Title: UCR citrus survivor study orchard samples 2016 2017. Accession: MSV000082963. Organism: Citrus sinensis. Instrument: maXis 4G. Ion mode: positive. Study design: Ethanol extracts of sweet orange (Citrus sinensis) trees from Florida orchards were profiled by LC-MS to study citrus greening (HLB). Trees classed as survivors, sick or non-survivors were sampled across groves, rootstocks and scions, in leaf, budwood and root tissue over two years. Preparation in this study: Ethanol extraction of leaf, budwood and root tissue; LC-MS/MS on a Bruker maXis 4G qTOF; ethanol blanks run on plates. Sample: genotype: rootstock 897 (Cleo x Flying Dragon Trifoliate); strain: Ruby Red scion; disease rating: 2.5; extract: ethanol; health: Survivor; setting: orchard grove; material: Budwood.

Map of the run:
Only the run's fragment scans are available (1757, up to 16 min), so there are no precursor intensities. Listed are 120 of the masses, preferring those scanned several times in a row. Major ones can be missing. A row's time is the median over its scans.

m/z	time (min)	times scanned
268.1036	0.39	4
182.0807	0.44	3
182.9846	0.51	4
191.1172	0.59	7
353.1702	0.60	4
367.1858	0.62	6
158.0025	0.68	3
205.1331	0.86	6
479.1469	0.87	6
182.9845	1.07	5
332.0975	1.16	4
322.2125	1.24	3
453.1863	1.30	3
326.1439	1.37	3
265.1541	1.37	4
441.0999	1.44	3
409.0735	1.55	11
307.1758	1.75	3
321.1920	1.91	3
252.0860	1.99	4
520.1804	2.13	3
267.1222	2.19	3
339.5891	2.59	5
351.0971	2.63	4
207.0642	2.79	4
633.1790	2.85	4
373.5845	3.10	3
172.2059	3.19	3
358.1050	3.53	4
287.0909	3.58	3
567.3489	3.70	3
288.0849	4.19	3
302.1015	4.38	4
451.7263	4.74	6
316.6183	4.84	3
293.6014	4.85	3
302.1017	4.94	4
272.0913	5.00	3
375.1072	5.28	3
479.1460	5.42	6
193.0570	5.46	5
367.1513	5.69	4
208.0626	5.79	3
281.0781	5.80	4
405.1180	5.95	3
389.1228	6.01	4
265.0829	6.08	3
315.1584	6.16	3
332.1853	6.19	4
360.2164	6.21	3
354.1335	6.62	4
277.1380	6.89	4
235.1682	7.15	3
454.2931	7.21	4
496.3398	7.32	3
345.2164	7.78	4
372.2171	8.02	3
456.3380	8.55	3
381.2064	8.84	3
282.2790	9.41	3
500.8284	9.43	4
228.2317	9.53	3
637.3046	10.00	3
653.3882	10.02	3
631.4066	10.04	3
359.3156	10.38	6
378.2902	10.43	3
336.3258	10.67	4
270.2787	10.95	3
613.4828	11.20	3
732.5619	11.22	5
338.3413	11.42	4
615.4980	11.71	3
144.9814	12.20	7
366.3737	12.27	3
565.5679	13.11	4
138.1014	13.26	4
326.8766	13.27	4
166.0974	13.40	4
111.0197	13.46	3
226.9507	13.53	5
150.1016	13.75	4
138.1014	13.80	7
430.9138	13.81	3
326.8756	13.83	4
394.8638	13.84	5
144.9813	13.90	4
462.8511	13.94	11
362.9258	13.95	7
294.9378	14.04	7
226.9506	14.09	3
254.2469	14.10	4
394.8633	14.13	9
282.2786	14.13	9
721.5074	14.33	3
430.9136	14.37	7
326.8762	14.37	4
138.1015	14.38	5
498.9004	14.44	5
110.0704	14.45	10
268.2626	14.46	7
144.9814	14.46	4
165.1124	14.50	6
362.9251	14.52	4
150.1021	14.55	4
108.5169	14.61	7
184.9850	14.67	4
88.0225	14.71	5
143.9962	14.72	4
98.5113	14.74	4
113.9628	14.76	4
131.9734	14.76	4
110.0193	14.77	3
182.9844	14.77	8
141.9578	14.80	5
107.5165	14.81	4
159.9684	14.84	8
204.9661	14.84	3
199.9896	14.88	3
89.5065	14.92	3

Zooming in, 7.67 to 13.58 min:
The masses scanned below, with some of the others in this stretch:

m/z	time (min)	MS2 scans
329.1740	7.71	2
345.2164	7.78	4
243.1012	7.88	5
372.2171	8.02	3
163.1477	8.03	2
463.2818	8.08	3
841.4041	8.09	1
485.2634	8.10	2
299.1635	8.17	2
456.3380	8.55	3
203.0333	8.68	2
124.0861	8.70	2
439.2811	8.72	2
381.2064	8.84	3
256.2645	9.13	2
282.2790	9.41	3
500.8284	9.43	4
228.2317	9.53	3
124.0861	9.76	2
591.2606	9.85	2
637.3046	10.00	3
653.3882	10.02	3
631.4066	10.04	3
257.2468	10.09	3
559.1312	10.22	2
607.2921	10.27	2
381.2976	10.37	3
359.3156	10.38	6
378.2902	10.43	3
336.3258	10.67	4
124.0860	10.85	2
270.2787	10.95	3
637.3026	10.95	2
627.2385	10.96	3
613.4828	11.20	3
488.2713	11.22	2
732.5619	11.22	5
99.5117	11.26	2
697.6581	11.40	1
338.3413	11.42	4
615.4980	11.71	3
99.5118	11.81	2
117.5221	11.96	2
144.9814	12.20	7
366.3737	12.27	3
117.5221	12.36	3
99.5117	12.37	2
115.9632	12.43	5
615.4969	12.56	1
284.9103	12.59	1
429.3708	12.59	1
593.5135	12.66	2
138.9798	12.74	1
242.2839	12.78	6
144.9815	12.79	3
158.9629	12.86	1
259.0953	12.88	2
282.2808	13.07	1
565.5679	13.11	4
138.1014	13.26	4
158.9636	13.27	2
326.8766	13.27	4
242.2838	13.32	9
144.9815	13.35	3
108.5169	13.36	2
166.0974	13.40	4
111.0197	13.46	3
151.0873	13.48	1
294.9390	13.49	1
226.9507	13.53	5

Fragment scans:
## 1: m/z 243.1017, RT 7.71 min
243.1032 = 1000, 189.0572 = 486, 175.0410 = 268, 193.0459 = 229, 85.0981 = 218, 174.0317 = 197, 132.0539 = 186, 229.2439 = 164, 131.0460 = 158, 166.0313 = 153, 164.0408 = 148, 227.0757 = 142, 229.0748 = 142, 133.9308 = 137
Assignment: Ion formula C15H15O3+; adduct and structure open. This scan alone may not settle the call.

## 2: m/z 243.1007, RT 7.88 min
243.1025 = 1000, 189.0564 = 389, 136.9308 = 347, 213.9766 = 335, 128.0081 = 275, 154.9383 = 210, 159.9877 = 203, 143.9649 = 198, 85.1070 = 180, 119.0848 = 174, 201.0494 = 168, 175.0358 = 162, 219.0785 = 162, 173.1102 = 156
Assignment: Ion formula C15H15O3+; adduct and structure open. This scan alone may not settle the call.

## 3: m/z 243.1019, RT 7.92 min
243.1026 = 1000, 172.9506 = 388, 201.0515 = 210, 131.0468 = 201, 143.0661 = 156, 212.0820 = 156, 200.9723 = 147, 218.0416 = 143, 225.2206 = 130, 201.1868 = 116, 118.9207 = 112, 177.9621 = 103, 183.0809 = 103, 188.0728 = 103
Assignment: Ion formula C15H15O3+; adduct and structure open. This scan alone may not settle the call.

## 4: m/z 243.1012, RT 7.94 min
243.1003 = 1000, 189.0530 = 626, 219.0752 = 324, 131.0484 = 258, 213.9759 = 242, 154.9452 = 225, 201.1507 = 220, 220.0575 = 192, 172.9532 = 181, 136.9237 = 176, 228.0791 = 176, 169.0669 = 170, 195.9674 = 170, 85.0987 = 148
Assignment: Peaks explained: 189.0530 C11H9O3+, 131.0484 C9H7O+. Ion formula probably C15H15O3+.

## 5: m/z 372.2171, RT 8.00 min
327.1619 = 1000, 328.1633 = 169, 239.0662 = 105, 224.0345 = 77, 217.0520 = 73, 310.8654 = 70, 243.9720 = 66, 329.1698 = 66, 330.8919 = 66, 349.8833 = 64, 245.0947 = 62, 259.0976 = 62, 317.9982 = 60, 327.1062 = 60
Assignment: Ion formula probably C22H30NO4+. This scan alone may not settle the call.

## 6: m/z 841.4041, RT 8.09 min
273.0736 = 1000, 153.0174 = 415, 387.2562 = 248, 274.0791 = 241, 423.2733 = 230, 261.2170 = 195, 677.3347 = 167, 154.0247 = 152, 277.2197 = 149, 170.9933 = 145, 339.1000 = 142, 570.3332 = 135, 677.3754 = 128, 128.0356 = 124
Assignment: Ion formula probably C45H61O15+. This scan alone may not settle the call.

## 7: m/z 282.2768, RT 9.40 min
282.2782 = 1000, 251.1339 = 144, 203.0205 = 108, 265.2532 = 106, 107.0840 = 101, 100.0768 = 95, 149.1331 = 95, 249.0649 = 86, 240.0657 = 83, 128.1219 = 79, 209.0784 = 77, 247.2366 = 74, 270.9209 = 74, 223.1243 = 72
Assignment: Ion formula C18H36NO+; adduct and structure open. This scan alone may not settle the call.

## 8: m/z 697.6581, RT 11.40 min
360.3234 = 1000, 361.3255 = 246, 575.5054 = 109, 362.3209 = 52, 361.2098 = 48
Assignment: Ion formula probably C44H86N2NaO2+.

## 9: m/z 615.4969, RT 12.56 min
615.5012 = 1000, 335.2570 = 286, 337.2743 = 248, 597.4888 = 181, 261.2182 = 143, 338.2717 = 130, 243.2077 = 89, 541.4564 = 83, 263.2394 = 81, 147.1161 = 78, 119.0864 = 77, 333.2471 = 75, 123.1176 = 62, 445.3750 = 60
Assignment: Peaks explained: 597.4888 C39H65O4+, 541.4564 C36H61O3+, 337.2743 C21H37O3+, 335.2570 C21H35O3+. Likely formula C39H66O5 ([M+H]+, ion C39H67O5+).

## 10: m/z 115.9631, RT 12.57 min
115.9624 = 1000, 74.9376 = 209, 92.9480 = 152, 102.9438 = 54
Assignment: Reads as inorganic or metal-containing ion. This scan alone may not settle the call.

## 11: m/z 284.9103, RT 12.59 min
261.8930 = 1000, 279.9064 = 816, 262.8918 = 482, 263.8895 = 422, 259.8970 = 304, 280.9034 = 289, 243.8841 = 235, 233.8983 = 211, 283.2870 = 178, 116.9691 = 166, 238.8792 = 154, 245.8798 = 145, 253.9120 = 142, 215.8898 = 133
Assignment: Reads as inorganic or metal-containing ion.

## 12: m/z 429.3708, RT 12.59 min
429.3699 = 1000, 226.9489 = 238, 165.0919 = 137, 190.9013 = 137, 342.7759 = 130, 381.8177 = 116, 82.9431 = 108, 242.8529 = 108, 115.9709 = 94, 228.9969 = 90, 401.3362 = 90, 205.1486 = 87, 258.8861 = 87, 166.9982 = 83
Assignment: Ion formula C29H49O2+; adduct and structure open. This scan alone may not settle the call.

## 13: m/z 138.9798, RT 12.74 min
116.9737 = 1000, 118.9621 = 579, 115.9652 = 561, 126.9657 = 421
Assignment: Reads as inorganic or metal-containing ion.

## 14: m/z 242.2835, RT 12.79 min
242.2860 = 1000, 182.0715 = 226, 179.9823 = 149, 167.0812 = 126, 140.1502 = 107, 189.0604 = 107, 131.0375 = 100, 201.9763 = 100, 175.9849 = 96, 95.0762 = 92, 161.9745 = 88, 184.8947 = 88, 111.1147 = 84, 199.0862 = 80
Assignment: Ion formula probably C16H36N+.

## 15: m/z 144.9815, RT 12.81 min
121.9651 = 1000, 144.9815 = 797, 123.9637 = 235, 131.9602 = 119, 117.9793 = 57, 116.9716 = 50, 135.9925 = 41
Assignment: Reads as inorganic or metal-containing ion.

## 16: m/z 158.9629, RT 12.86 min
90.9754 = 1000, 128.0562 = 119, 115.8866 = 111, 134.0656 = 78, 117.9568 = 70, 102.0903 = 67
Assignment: Reads as salt cluster ion.

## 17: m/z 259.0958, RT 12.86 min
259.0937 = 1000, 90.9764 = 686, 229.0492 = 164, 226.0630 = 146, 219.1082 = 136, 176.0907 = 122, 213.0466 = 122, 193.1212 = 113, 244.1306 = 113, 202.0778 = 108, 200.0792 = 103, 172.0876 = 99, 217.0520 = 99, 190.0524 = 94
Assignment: Ion formula C15H15O4+; adduct and structure open. This scan alone may not settle the call.

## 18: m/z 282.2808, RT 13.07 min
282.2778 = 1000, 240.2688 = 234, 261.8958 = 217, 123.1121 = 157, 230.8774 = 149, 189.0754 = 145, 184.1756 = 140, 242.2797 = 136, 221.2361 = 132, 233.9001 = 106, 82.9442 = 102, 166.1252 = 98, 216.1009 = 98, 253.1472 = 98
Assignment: Ion formula probably C18H36NO+. This scan alone may not settle the call.

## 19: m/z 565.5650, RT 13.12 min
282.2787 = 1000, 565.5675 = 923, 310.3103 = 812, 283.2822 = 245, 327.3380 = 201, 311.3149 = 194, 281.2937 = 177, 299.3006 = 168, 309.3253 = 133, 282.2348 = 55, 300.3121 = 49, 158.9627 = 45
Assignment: Likely N-[2-(hexadecanoylamino)ethyl]octadecanamide, CCCCCCCCCCCCCCCCCC(=O)NCCNC(=O)CCCCCCCCCCCCCCC or a close isomer (C36H72N2O2, [M+H]+).

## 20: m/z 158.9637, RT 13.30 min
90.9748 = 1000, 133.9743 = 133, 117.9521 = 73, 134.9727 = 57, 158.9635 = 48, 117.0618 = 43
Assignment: Reads as salt cluster ion. This scan alone may not settle the call.

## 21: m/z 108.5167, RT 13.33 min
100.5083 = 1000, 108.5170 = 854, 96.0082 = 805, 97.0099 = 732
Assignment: Reads as inorganic or metal-containing ion. This scan alone may not settle the call.

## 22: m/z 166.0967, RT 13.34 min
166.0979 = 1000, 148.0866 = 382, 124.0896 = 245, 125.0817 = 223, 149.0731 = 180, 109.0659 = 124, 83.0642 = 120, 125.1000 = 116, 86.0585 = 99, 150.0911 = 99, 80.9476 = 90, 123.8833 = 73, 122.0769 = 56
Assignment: Ion formula probably C8H12N3O+. This scan alone may not settle the call.

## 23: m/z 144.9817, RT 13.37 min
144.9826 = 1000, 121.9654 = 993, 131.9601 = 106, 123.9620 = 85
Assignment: Reads as inorganic or metal-containing ion.

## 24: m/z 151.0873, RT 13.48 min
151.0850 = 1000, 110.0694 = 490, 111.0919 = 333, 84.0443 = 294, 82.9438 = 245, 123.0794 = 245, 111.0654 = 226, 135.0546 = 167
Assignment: Ion formula probably C8H11N2O+. This scan alone may not settle the call.

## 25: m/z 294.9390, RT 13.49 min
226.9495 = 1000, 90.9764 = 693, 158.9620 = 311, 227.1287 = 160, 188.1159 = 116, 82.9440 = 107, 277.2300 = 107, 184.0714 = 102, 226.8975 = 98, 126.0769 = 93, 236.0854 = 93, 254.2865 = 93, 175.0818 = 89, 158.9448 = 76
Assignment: Reads as salt cluster ion.

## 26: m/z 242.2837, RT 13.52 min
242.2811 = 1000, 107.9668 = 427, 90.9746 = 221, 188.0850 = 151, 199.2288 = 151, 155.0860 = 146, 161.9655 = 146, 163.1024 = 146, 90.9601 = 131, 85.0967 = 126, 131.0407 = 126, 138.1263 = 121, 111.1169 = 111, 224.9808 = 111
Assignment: No confident match or formula.

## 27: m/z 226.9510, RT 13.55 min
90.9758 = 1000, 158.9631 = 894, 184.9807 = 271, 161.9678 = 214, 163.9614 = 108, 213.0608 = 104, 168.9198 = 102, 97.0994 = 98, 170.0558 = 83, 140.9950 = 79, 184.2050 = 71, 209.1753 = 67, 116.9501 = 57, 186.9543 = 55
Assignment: Reads as salt cluster ion.

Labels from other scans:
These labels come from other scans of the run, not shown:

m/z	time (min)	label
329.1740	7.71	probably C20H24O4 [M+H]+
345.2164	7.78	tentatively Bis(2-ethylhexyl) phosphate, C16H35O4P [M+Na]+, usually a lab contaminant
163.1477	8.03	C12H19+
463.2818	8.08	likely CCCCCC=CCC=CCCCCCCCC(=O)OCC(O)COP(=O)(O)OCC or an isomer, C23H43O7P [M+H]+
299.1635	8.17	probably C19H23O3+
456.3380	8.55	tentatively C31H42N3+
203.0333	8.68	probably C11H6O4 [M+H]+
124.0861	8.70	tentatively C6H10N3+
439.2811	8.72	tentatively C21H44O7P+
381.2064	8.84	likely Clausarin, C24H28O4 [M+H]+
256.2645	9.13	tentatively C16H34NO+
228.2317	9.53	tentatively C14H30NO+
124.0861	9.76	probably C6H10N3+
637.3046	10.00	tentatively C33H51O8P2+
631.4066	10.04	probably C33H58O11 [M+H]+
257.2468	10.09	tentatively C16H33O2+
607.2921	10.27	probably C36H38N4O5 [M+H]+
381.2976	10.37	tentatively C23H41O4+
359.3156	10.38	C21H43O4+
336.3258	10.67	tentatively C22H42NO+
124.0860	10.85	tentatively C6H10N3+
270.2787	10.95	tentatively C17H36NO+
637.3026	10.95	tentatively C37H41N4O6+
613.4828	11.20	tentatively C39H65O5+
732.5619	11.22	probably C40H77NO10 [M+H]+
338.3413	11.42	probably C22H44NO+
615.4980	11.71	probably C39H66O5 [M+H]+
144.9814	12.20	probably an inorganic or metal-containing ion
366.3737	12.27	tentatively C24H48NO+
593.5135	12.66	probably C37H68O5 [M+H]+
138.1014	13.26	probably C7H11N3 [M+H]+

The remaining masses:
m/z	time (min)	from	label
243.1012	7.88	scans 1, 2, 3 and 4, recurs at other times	probably C15H15O3+ (perhaps background, or a peak's tail)
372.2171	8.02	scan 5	tentatively C22H30NO4+
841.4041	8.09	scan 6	tentatively C45H61O15+
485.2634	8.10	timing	probably [M+Na]+ of the molecule that gives 463.2818 (likely CCCCCC=CCC=CCCCCCCCC(=O)OCC(O)COP(=O)(O)OCC or an isomer)
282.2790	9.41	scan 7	probably C18H36NO+
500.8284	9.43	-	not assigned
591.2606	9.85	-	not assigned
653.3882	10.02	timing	probably [M+Na]+ of the molecule that gives 631.4066 (C33H58O11)
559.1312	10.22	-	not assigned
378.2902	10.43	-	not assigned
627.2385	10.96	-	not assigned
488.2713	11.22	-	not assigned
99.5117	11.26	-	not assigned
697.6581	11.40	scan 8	tentatively C44H86N2NaO2+
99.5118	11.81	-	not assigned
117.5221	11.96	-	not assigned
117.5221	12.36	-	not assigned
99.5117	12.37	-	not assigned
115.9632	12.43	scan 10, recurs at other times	probably an inorganic or metal-containing ion (perhaps background, or a peak's tail)
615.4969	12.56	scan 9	probably C39H66O5 [M+H]+
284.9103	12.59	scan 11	probably an inorganic or metal-containing ion
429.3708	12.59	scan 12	probably C29H49O2+
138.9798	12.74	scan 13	probably an inorganic or metal-containing ion
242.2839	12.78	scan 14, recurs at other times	tentatively C16H36N+ (perhaps background, or a peak's tail)
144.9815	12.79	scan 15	probably an inorganic or metal-containing ion
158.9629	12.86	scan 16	probably a salt cluster ion
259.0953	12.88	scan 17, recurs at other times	probably C15H15O4+ (perhaps background, or a peak's tail)
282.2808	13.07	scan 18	tentatively C18H36NO+
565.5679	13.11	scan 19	likely N-[2-(hexadecanoylamino)ethyl]octadecanamide or an isomer, C36H72N2O2 [M+H]+, usually a lab contaminant
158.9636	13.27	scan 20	probably a salt cluster ion
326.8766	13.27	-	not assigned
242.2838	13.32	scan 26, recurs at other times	not assigned (perhaps background, or a peak's tail)
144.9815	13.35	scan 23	probably an inorganic or metal-containing ion
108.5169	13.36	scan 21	probably an inorganic or metal-containing ion
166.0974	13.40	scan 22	tentatively C8H12N3O+
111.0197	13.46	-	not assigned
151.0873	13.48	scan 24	tentatively C8H11N2O+
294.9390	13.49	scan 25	probably a salt cluster ion
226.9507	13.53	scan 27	probably a salt cluster ion

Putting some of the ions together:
- At 8.08 min, 2 masses probably come from one molecule, likely CCCCCC=CCC=CCCCCCCCC(=O)OCC(O)COP(=O)(O)OCC or an isomer (C23H43O7P): 463.2818 [M+H]+ and 485.2634 [M+Na]+.
- At 10.04 min, 2 masses probably come from one molecule, C33H58O11: 631.4066 [M+H]+ and 653.3882 [M+Na]+.